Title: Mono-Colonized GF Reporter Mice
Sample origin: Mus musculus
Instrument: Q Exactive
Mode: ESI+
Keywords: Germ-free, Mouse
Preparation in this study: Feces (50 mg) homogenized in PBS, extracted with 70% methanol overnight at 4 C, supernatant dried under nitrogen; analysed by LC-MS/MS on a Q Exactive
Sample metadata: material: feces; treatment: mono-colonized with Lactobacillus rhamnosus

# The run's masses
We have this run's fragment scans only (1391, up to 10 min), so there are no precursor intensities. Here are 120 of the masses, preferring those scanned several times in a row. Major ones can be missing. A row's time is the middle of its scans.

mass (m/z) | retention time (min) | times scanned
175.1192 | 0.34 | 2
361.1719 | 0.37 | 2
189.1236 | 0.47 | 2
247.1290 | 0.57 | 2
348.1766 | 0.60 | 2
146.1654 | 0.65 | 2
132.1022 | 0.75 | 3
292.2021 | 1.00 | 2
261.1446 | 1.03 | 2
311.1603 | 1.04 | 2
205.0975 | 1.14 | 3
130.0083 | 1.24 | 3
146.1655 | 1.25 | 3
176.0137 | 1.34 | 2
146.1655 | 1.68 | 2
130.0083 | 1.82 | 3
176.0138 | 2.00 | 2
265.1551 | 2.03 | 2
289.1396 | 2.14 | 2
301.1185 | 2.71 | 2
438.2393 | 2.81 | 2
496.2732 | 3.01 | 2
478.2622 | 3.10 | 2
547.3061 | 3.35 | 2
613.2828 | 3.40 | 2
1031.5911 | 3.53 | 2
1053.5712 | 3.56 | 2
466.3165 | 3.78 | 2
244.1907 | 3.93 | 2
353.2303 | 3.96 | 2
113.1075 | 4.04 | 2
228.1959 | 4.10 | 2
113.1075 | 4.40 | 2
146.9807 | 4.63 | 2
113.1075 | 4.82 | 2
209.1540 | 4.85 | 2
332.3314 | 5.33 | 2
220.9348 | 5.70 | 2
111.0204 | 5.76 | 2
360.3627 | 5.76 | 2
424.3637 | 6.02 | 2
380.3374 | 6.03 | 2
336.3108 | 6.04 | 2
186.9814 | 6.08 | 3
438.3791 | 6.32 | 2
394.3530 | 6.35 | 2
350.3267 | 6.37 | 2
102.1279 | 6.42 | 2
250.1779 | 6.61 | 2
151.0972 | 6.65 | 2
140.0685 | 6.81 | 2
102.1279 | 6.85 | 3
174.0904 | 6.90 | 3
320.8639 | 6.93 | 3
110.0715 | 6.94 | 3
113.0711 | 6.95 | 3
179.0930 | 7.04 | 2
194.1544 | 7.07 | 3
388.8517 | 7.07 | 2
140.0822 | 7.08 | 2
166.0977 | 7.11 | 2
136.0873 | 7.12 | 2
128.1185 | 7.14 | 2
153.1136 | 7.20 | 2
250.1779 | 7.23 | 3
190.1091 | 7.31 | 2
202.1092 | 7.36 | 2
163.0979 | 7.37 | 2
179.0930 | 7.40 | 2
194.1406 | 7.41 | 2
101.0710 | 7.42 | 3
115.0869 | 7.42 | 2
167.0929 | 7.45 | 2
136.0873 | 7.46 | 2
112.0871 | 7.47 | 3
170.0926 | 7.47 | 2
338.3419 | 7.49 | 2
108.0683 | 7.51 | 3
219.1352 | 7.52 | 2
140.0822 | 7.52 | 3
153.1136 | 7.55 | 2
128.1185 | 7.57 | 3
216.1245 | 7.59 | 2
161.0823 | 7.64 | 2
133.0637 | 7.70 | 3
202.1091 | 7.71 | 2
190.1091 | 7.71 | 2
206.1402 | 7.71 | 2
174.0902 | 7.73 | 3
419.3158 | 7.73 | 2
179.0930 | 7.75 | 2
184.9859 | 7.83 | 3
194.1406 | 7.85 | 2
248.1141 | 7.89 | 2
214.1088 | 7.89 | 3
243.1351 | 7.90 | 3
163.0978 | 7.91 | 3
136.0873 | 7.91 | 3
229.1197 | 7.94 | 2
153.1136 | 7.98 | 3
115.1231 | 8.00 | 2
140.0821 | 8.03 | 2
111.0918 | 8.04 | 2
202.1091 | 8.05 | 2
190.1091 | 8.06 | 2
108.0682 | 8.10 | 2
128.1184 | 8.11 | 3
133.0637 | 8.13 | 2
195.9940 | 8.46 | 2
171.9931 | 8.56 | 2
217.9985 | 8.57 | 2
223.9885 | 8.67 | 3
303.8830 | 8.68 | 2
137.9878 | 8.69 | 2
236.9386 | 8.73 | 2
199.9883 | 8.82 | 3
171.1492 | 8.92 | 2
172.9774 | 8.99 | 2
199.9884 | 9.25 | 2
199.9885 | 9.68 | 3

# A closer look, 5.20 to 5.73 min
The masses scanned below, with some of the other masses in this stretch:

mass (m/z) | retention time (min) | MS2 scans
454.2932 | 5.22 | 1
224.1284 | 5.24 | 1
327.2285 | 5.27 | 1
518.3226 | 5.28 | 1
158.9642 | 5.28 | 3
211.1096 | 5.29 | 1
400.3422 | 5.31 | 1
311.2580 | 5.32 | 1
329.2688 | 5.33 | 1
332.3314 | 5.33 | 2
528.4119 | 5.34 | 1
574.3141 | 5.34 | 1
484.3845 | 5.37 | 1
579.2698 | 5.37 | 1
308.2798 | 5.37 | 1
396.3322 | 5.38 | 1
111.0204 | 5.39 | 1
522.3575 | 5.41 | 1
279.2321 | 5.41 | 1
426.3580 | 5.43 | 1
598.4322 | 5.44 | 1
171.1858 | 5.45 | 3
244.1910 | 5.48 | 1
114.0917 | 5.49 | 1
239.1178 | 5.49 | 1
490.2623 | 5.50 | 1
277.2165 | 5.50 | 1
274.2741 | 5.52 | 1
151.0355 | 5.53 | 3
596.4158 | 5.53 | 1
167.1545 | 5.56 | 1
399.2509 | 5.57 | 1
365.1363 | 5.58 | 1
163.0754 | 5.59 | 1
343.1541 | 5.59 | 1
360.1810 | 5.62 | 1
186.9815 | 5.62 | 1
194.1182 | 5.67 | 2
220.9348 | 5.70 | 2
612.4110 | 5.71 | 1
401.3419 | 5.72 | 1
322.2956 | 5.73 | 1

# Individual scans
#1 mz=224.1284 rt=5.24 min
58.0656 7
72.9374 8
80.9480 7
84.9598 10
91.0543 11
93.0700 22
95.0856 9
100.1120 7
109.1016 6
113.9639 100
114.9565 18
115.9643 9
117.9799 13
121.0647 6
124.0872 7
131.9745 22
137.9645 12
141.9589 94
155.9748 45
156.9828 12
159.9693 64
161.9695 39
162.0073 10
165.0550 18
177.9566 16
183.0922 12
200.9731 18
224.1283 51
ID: Best ion formula, uncertain: C12H18NO3+. The call may need more than this one scan. Some main peaks are unassigned, so the spectrum may be mixed.

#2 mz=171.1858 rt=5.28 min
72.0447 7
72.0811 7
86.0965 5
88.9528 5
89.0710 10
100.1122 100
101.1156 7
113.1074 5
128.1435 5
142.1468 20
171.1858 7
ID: C10H23N2+; most likely C10H22N2 as [M+H]+. No structure assigned.
Annotated peaks:
171.1858 = precursor
128.1435 = C8H18N+
113.1074 = C6H13N2+
100.1122 = C6H14N+
86.0965 = C5H12N+
72.0811 = C4H10N+
Chance of each structure for C10H22N2 [M+H]+:
N,N,N',N'-tetraethylethene-1,2-diamine, CCN(C=CN(CC)CC)CC: 0.17
other: 0.83

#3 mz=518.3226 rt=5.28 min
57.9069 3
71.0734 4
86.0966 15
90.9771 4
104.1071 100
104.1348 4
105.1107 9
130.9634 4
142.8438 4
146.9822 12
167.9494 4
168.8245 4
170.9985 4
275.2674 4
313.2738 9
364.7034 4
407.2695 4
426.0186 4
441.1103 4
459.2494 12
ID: Probably LPC 16:0, C24H50NO7P, as [M+Na]+.
Annotated peaks:
459.2494 = C21H41NaO7P+
313.2738 = C19H37O3+
146.9822 = C2H5NaO4P+
104.1071 = C5H14NO+
86.0966 = C5H12N+

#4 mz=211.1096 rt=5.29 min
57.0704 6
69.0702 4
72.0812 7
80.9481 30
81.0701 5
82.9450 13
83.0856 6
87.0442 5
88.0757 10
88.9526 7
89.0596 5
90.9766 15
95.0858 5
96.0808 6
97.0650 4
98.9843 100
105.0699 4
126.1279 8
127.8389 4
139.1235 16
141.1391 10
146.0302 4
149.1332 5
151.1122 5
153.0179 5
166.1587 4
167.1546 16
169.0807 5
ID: [M+H]+ of C8H19O4P; a weak lead is Di-n-butyl phosphate, CCCCOP(=O)(O)OCCCC or something close to it. Class: Organic phosphoric acids and derivatives.
Annotated peaks:
98.9843 = H4O4P+
97.0650 = C6H9O+
95.0858 = C7H11+
83.0856 = C6H11+
81.0701 = C6H9+
57.0704 = C4H9+
Chance of each structure for C8H19O4P [M+H]+:
Di-n-butyl phosphate, CCCCOP(=O)(O)OCCCC: 0.40
2-Ethylhexyl dihydrogen phosphate, CCCCC(CC)COP(=O)(O)O: 0.08
Octyl dihydrogen phosphate, CCCCCCCCOP(=O)(O)O: 0.06
other: 0.46

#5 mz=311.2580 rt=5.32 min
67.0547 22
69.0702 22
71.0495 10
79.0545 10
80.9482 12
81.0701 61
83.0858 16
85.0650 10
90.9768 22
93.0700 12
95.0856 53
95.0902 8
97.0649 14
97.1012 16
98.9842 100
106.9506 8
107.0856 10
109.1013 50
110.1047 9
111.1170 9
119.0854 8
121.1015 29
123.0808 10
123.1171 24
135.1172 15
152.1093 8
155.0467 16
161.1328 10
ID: Ion formula C19H35O3+; adduct and structure open.
Annotated peaks:
161.1328 = C12H17+
135.1172 = C10H15+
123.1171 = C9H15+
123.0808 = C8H11O+
121.1015 = C9H13+
119.0854 = C9H11+
111.1170 = C8H15+
109.1013 = C8H13+
107.0856 = C8H11+
97.1012 = C7H13+
97.0649 = C6H9O+
95.0856 = C7H11+
93.0700 = C7H9+
85.0650 = C5H9O+
83.0858 = C6H11+
81.0701 = C6H9+
79.0545 = C6H7+
71.0495 = C4H7O+
69.0702 = C5H9+
67.0547 = C5H7+
Chance of each structure for C19H34O3 [M+H]+:
S-Methoprene, COC(C)(C)CCCC(C)CC=CC(C)=CC(=O)OC(C)C: 0.46
other: 0.54

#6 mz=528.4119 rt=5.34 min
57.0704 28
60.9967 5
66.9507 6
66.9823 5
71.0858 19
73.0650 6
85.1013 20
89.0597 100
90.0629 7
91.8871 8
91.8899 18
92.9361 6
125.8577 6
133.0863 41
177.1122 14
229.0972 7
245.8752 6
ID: [M+NH4]+ of C26H54O9; a weak lead is CCCCCCCCCCOCCOCCOCCOCCOCCOCCOCCOCCO or something close to it. Class: Organooxygen compounds.
Annotated peaks:
177.1122 = C8H17O4+
133.0863 = C6H13O3+
89.0597 = C4H9O2+
85.1013 = C6H13+
73.0650 = C4H9O+
71.0858 = C5H11+
57.0704 = C4H9+

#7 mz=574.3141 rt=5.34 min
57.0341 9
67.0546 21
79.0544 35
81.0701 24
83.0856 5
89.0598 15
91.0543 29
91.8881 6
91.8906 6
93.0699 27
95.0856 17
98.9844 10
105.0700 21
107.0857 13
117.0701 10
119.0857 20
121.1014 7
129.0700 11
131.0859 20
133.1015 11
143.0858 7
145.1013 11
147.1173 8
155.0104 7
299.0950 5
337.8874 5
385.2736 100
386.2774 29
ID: Tentatively the lipid LPG 22:6 (C28H45O9P, [M+NH4]+).
Annotated peaks:
155.0104 = C3H8O5P+
147.1173 = C11H15+
145.1013 = C11H13+
143.0858 = C11H11+
133.1015 = C10H13+
131.0859 = C10H11+
129.0700 = C10H9+
121.1014 = C9H13+
119.0857 = C9H11+
117.0701 = C9H9+
107.0857 = C8H11+
105.0700 = C8H9+
98.9844 = H4O4P+
95.0856 = C7H11+
93.0699 = C7H9+
91.0543 = C7H7+
89.0598 = C4H9O2+
83.0856 = C6H11+
81.0701 = C6H9+
79.0544 = C6H7+
67.0546 = C5H7+
57.0341 = C3H5O+

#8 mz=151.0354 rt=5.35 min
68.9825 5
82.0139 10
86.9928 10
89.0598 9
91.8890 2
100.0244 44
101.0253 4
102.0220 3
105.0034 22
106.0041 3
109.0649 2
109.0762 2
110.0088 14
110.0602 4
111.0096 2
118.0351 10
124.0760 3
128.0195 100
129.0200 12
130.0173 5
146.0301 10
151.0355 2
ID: Likely magnesium adduct ion: MgC5H7N2O2+.

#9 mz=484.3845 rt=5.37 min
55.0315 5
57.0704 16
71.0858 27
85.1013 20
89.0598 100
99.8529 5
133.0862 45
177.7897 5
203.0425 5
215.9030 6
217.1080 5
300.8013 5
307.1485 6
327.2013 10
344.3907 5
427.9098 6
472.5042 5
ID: [M+NH4]+ of C24H50O8; a weak lead is CCCCCCCCCCOCCOCCOCCOCCOCCOCCOCCO or something close to it. Class: Organooxygen compounds.
Annotated peaks:
327.2013 = C14H31O8+
217.1080 = C10H17O5+
133.0862 = C6H13O3+
89.0598 = C4H9O2+
85.1013 = C6H13+
71.0858 = C5H11+
57.0704 = C4H9+

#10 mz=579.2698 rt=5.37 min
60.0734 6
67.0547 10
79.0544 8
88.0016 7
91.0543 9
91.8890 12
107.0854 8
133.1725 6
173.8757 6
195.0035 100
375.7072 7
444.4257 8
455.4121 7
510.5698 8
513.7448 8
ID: Appears at about the same time as scan 7, and together they fit one molecule, C28H45O9P, as [M+NH4]+ there and [M+Na]+ here. Tentatively the lipid LPG 22:6 (C28H45O9P, [M+Na]+). Another ion of the same compound would help confirm this.
Annotated peaks:
195.0035 = C3H9NaO6P+
107.0854 = C8H11+
91.0543 = C7H7+
79.0544 = C6H7+
67.0547 = C5H7+

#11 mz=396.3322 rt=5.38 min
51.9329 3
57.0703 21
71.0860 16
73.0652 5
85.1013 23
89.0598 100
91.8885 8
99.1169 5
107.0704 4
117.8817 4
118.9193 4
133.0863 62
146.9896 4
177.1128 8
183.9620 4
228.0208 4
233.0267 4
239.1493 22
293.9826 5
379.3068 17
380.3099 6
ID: [M+NH4]+ of C20H42O6; a weak lead is 2-[2-[2-[2-(2-decoxyethoxy)ethoxy]ethoxy]ethoxy]ethanol, CCCCCCCCCCOCCOCCOCCOCCOCCO or something close to it.
Annotated peaks:
379.3068 = C20H43O6+
239.1493 = C10H23O6+
177.1128 = C8H17O4+
133.0863 = C6H13O3+
107.0704 = C4H11O3+
99.1169 = C7H15+
89.0598 = C4H9O2+
85.1013 = C6H13+
73.0652 = C4H9O+
71.0860 = C5H11+
57.0703 = C4H9+

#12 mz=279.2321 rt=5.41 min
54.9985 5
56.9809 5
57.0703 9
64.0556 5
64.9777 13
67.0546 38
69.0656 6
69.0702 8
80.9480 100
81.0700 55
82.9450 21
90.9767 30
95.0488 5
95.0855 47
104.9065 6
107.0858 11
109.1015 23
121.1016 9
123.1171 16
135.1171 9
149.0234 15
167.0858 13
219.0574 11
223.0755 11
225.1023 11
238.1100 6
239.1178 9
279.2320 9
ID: Ion formula C18H31O2+; adduct and structure open.

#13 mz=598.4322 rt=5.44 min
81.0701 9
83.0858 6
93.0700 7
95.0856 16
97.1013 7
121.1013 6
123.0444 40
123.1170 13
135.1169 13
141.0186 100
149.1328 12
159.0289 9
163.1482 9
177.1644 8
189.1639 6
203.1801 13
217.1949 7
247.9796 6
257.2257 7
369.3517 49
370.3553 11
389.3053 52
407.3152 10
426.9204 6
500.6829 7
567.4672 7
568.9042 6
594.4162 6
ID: C33H60NO8+; most likely C33H56O8 as [M+NH4]+. No structure assigned. Class: Steroids and steroid derivatives.
Annotated peaks:
407.3152 = C25H43O4+
389.3053 = C25H41O3+
369.3517 = C27H45+
257.2257 = C19H29+
217.1949 = C16H25+
203.1801 = C15H23+
189.1639 = C14H21+
177.1644 = C13H21+
163.1482 = C12H19+
159.0289 = C6H7O5+
149.1328 = C11H17+
141.0186 = C6H5O4+
135.1169 = C10H15+
123.1170 = C9H15+
123.0444 = C7H7O2+
121.1013 = C9H13+
97.1013 = C7H13+
95.0856 = C7H11+
93.0700 = C7H9+
83.0858 = C6H11+
81.0701 = C6H9+

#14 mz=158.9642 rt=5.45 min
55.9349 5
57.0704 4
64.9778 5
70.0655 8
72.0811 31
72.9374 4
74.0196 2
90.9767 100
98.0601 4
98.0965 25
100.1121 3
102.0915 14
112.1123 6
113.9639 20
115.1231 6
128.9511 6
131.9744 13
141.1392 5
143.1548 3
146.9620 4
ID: Unknown.

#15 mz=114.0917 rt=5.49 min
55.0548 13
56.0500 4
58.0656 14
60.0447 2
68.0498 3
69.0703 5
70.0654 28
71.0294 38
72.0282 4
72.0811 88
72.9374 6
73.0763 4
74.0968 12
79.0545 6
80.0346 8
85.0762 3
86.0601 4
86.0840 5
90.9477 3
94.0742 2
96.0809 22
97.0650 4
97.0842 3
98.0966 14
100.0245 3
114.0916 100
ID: C6H12NO+; most likely C6H11NO as [M+H]+. No structure assigned.
Annotated peaks:
114.0916 = precursor
97.0650 = C6H9O+
96.0809 = C6H10N+
86.0601 = C4H8NO+
79.0545 = C6H7+
72.0811 = C4H10N+
70.0654 = C4H8N+
69.0703 = C5H9+
58.0656 = C3H8N+
56.0500 = C3H6N+
55.0548 = C4H7+
Chance of each structure for C6H11NO [M+H]+:
3-iminohexan-2-one, CCCC(=N)C(C)=O: 0.08
2-Acetylpyrrolidine, CC(=O)C1CCCN1: 0.05
5-iminohexan-2-one, CC(=N)CCC(C)=O: 0.03
other: 0.84

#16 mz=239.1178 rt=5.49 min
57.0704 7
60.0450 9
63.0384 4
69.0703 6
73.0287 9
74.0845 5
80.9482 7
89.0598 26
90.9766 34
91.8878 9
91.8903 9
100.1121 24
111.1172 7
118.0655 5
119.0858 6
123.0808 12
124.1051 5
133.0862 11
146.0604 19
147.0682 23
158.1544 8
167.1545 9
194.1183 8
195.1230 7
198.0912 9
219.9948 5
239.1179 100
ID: Best ion formula, uncertain: C15H15N2O+. The call may need more than this one scan.

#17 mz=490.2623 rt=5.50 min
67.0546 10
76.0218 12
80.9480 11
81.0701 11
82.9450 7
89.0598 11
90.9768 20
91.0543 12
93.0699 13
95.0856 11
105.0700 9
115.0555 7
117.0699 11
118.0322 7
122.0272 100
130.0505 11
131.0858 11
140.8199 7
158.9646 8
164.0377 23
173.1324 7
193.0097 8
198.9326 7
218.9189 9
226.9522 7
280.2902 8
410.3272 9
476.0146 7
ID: By mass alone: 173.1324 C13H17+, 131.0858 C10H11+, 130.0505 C5H8NO3+, 117.0699 C9H9+, 105.0700 C8H9+, 95.0856 C7H11+, 93.0699 C7H9+, 91.0543 C7H7+, 89.0598 C4H9O2+, 81.0701 C6H9+, 67.0546 C5H7+. Formula candidates: C27H40NO5S+ 0.27.

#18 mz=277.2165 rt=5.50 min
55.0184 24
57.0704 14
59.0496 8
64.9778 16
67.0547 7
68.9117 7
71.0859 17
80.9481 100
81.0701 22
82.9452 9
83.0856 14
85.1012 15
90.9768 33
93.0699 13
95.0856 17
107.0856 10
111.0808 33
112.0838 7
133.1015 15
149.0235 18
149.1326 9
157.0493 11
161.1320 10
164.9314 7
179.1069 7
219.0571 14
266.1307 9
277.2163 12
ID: Best ion formula, uncertain: C18H29O2+. This scan alone may not settle the call.
Annotated peaks:
277.2163 = precursor
179.1069 = C11H15O2+
161.1320 = C12H17+
149.1326 = C11H17+
133.1015 = C10H13+
111.0808 = C7H11O+
107.0856 = C8H11+
95.0856 = C7H11+
93.0699 = C7H9+
85.1012 = C6H13+
83.0856 = C6H11+
81.0701 = C6H9+
71.0859 = C5H11+
67.0547 = C5H7+
59.0496 = C3H7O+
57.0704 = C4H9+
55.0184 = C3H3O+
Chance of each structure for C18H28O2 [M+H]+:
Bolandiol, CC12CCC3C4CCC(O)C=C4CCC3C1CCC2O: 0.23
other: 0.77

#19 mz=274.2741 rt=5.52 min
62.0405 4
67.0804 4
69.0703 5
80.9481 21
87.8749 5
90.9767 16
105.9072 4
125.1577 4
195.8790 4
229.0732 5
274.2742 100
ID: Ion formula C16H36NO2+; adduct and structure open. This scan alone may not settle the call.

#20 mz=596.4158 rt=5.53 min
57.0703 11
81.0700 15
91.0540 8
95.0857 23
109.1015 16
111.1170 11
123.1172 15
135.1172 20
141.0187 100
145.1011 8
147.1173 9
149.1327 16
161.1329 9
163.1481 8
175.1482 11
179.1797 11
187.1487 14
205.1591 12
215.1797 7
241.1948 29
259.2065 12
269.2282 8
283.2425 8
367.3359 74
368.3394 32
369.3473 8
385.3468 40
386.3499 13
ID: Best ion formula, uncertain: C33H58NO8+.
Annotated peaks:
385.3468 = C27H45O+
367.3359 = C27H43+
283.2425 = C21H31+
259.2065 = C18H27O+
241.1948 = C18H25+
215.1797 = C16H23+
205.1591 = C14H21O+
187.1487 = C14H19+
179.1797 = C13H23+
175.1482 = C13H19+
163.1481 = C12H19+
161.1329 = C12H17+
149.1327 = C11H17+
147.1173 = C11H15+
145.1011 = C11H13+
141.0187 = C6H5O4+
135.1172 = C10H15+
123.1172 = C9H15+
111.1170 = C8H15+
109.1015 = C8H13+
95.0857 = C7H11+
91.0540 = C7H7+
81.0700 = C6H9+
57.0703 = C4H9+

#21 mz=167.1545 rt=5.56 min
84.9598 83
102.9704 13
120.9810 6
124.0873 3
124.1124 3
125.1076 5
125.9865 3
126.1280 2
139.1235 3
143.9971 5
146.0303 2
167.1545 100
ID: Best ion formula, uncertain: C10H19N2+. The call may need more than this one scan.

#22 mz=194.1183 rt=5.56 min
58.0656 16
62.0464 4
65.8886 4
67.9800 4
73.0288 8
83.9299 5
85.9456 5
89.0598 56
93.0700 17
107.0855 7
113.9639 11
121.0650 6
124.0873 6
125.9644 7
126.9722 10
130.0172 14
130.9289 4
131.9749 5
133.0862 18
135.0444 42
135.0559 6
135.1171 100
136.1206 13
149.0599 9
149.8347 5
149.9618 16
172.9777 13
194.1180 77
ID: Best ion formula, uncertain: C11H16NO2+.
Annotated peaks:
194.1180 = precursor
149.0599 = C9H9O2+
135.1171 = C10H15+
135.0444 = C8H7O2+
121.0650 = C8H9O+
107.0855 = C8H11+
93.0700 = C7H9+
73.0288 = C3H5O2+
58.0656 = C3H8N+

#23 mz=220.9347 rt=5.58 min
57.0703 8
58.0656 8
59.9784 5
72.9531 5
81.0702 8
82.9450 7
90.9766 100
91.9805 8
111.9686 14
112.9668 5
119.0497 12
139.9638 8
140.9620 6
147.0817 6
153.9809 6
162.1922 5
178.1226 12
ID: Likely inorganic or metal-containing ion.

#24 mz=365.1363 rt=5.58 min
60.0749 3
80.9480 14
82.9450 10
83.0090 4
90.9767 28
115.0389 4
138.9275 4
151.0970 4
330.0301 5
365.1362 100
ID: Best ion formula, uncertain: C20H22NaO5+. This scan alone may not settle the call.

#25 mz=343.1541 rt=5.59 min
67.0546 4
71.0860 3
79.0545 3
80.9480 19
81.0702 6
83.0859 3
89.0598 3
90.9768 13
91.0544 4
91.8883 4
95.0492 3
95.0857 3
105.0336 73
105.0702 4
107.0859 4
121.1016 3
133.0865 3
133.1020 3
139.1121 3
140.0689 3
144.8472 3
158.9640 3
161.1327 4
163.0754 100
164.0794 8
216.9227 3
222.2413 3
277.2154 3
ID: [M+H]+ of C20H22O5; a weak lead is Di(propylene glycol) dibenzoate, CC(COCC(C)OC(=O)c1ccccc1)OC(=O)c1ccccc1 or something close to it. Class: Benzene and substituted derivatives.
Annotated peaks:
163.0754 = C10H11O2+
105.0702 = C8H9+
105.0336 = C7H5O+
81.0702 = C6H9+
Chance of each structure for C20H22O5 [M+H]+:
Di(propylene glycol) dibenzoate, CC(COCC(C)OC(=O)c1ccccc1)OC(=O)c1ccccc1: 0.29
2-(2-benzoyloxypropoxy)propyl benzoate, CC(COC(=O)c1ccccc1)OCC(C)OC(=O)c1ccccc1: 0.18
3-(3-benzoyloxypropoxy)propyl benzoate, O=C(OCCCOCCCOC(=O)c1ccccc1)c1ccccc1: 0.09
1-(1-benzoyloxypropoxy)propyl benzoate, CCC(OC(=O)c1ccccc1)OC(CC)OC(=O)c1ccccc1: 0.04
other: 0.40

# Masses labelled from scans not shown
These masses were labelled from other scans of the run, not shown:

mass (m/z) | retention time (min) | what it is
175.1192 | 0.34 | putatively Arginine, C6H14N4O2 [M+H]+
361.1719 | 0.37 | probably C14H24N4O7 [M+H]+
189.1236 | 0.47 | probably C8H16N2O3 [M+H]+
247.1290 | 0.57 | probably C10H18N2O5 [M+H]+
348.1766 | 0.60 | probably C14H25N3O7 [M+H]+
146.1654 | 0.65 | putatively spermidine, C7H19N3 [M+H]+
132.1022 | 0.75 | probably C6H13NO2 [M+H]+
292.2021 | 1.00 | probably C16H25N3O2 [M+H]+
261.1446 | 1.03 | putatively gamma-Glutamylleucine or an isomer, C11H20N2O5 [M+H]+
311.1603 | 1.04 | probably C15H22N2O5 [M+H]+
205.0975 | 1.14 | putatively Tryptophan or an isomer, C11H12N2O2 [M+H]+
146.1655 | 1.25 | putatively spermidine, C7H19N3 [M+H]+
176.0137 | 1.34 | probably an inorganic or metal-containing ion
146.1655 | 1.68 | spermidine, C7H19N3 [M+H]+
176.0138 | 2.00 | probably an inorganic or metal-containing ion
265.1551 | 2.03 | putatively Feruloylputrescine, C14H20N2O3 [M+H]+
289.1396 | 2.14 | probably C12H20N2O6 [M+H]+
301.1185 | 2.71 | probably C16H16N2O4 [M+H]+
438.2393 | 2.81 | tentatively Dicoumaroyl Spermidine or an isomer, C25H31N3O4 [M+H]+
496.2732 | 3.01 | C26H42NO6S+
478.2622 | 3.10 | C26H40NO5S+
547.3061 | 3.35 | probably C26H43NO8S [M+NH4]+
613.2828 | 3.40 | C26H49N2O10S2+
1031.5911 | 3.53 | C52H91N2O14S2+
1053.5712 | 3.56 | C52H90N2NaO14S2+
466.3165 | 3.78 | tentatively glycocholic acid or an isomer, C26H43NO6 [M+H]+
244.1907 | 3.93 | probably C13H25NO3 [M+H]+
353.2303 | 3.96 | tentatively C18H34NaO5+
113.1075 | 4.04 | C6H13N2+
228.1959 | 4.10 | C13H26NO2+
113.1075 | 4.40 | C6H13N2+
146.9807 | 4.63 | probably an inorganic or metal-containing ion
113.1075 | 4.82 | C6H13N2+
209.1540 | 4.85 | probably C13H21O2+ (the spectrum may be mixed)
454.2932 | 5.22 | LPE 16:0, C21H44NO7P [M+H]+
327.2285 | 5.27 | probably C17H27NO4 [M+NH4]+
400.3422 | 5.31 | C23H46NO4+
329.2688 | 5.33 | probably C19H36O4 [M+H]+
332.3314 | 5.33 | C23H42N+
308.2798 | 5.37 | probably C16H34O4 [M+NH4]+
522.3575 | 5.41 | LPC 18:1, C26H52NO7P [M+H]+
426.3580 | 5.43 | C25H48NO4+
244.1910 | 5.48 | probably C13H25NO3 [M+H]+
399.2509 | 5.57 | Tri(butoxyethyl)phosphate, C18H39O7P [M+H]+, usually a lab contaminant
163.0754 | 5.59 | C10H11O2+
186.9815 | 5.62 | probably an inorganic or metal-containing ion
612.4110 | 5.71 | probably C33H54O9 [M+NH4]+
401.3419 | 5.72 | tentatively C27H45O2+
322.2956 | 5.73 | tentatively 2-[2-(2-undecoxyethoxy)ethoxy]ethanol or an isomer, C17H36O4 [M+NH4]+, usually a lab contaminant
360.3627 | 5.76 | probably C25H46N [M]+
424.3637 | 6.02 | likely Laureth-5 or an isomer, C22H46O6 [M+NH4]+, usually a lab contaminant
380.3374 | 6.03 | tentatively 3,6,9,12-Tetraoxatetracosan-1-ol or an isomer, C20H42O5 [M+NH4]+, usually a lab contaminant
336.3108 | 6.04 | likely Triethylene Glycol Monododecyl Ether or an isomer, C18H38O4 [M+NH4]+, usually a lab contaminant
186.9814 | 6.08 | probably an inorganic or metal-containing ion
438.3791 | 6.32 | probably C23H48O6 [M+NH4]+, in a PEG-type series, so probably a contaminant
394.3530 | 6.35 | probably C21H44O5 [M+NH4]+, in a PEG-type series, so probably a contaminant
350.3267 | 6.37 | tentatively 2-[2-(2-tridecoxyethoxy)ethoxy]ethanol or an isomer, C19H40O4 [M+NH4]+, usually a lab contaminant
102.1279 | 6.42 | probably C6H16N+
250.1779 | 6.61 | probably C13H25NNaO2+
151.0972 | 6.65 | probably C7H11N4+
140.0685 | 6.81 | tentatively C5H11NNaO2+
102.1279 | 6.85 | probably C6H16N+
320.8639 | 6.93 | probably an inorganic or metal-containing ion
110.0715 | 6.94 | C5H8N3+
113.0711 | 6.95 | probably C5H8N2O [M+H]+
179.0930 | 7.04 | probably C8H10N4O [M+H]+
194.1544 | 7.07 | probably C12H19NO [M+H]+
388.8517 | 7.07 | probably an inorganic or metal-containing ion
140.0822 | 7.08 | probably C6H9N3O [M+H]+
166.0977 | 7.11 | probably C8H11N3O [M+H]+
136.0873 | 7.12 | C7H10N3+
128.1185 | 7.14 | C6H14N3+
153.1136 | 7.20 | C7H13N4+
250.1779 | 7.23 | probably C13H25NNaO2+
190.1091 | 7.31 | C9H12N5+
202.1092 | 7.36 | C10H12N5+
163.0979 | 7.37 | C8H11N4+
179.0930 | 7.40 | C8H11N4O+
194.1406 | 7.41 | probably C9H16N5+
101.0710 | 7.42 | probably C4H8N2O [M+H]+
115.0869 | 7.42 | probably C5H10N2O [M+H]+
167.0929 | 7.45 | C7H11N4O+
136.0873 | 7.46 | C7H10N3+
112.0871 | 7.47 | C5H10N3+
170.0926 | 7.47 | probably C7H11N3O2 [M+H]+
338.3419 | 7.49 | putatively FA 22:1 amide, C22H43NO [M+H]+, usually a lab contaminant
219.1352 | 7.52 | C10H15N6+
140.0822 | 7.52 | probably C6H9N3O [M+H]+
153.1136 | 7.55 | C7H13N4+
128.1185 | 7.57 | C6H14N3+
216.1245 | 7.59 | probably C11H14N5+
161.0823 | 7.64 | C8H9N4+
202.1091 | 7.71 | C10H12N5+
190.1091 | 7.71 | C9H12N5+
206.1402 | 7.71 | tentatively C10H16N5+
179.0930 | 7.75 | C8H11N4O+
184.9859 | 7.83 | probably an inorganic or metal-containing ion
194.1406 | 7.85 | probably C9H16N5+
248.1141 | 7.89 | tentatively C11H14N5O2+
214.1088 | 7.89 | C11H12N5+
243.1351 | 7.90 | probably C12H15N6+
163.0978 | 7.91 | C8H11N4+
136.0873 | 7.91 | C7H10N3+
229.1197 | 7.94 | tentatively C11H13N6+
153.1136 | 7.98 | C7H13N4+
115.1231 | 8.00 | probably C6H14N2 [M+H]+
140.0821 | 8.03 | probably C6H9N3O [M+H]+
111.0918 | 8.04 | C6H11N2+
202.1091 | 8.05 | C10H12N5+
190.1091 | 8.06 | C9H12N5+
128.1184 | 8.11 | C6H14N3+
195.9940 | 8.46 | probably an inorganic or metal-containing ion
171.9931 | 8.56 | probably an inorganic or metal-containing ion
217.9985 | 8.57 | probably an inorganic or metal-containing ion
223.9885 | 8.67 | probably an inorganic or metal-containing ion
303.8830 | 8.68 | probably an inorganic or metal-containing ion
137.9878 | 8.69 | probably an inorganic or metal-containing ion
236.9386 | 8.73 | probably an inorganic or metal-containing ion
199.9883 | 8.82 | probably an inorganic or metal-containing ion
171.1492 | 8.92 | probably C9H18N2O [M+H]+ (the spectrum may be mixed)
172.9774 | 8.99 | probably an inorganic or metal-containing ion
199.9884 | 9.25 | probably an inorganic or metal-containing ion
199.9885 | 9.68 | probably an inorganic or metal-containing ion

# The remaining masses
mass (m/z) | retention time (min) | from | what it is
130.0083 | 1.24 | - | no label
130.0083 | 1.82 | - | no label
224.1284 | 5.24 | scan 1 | tentatively C12H18NO3+ (the spectrum may be mixed)
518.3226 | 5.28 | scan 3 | likely LPC 16:0, C24H50NO7P [M+Na]+
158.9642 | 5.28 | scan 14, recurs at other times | no label (perhaps background, or a peak's tail)
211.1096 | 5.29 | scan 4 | tentatively Di-n-butyl phosphate or an isomer, C8H19O4P [M+H]+, usually a lab contaminant
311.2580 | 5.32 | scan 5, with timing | probably [M+H-H2O]+ of the molecule that gives 329.2688 (C19H36O4)
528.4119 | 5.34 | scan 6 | tentatively CCCCCCCCCCOCCOCCOCCOCCOCCOCCOCCOCCO or an isomer, C26H54O9 [M+NH4]+, usually a lab contaminant
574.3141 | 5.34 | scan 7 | tentatively LPG 22:6, C28H45O9P [M+NH4]+
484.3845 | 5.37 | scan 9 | tentatively CCCCCCCCCCOCCOCCOCCOCCOCCOCCOCCO or an isomer, C24H50O8 [M+NH4]+, usually a lab contaminant
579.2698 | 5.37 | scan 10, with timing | probably [M+Na]+ of the molecule that gives 574.3141 (tentatively LPG 22:6)
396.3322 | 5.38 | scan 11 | tentatively 2-[2-[2-[2-(2-decoxyethoxy)ethoxy]ethoxy]ethoxy]ethanol or an isomer, C20H42O6 [M+NH4]+, usually a lab contaminant
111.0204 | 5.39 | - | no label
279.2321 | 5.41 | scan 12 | probably C18H31O2+
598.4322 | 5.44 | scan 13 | probably C33H56O8 [M+NH4]+
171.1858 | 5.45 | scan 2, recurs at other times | probably C10H22N2 [M+H]+ (perhaps background, or a peak's tail)
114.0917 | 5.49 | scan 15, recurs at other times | probably C6H11NO [M+H]+ (perhaps background, or a peak's tail)
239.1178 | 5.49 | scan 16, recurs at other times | tentatively C15H15N2O+ (perhaps background, or a peak's tail)
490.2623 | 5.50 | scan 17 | no label
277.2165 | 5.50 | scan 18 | tentatively C18H29O2+
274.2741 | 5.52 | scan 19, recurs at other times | probably C16H36NO2+ (perhaps background, or a peak's tail)
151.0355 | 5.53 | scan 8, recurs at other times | probably a magnesium adduct ion (perhaps background, or a peak's tail)
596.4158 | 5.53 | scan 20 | tentatively C33H58NO8+
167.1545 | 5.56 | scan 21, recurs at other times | tentatively C10H19N2+ (perhaps background, or a peak's tail)
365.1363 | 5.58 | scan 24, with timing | probably [M+Na]+ of the molecule that gives 343.1541 (tentatively Di(propylene glycol) dibenzoate or an isomer), usually a lab contaminant
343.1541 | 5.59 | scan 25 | tentatively Di(propylene glycol) dibenzoate or an isomer, C20H22O5 [M+H]+, usually a lab contaminant
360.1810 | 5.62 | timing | probably [M+NH4]+ of the molecule that gives 343.1541 (tentatively Di(propylene glycol) dibenzoate or an isomer), usually a lab contaminant
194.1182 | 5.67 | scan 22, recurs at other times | tentatively C11H16NO2+ (perhaps background, or a peak's tail)
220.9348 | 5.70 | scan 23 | probably an inorganic or metal-containing ion
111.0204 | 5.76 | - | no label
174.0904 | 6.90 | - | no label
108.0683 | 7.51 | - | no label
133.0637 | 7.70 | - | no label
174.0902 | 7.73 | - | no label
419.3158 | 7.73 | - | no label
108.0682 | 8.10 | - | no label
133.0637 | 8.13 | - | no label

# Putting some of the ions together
- At 5.33 min, 2 masses probably come from one molecule, C19H36O4: 329.2688 [M+H]+ and 311.2580 [M+H-H2O]+.
- At 5.34 min, 2 masses probably come from one molecule, tentatively LPG 22:6 (C28H45O9P): 574.3141 [M+NH4]+ and 579.2698 [M+Na]+.
- At 5.59 min, 3 masses probably come from one molecule, tentatively Di(propylene glycol) dibenzoate or an isomer (C20H22O5), usually a lab contaminant: 343.1541 [M+H]+, 365.1363 [M+Na]+ and 360.1810 [M+NH4]+.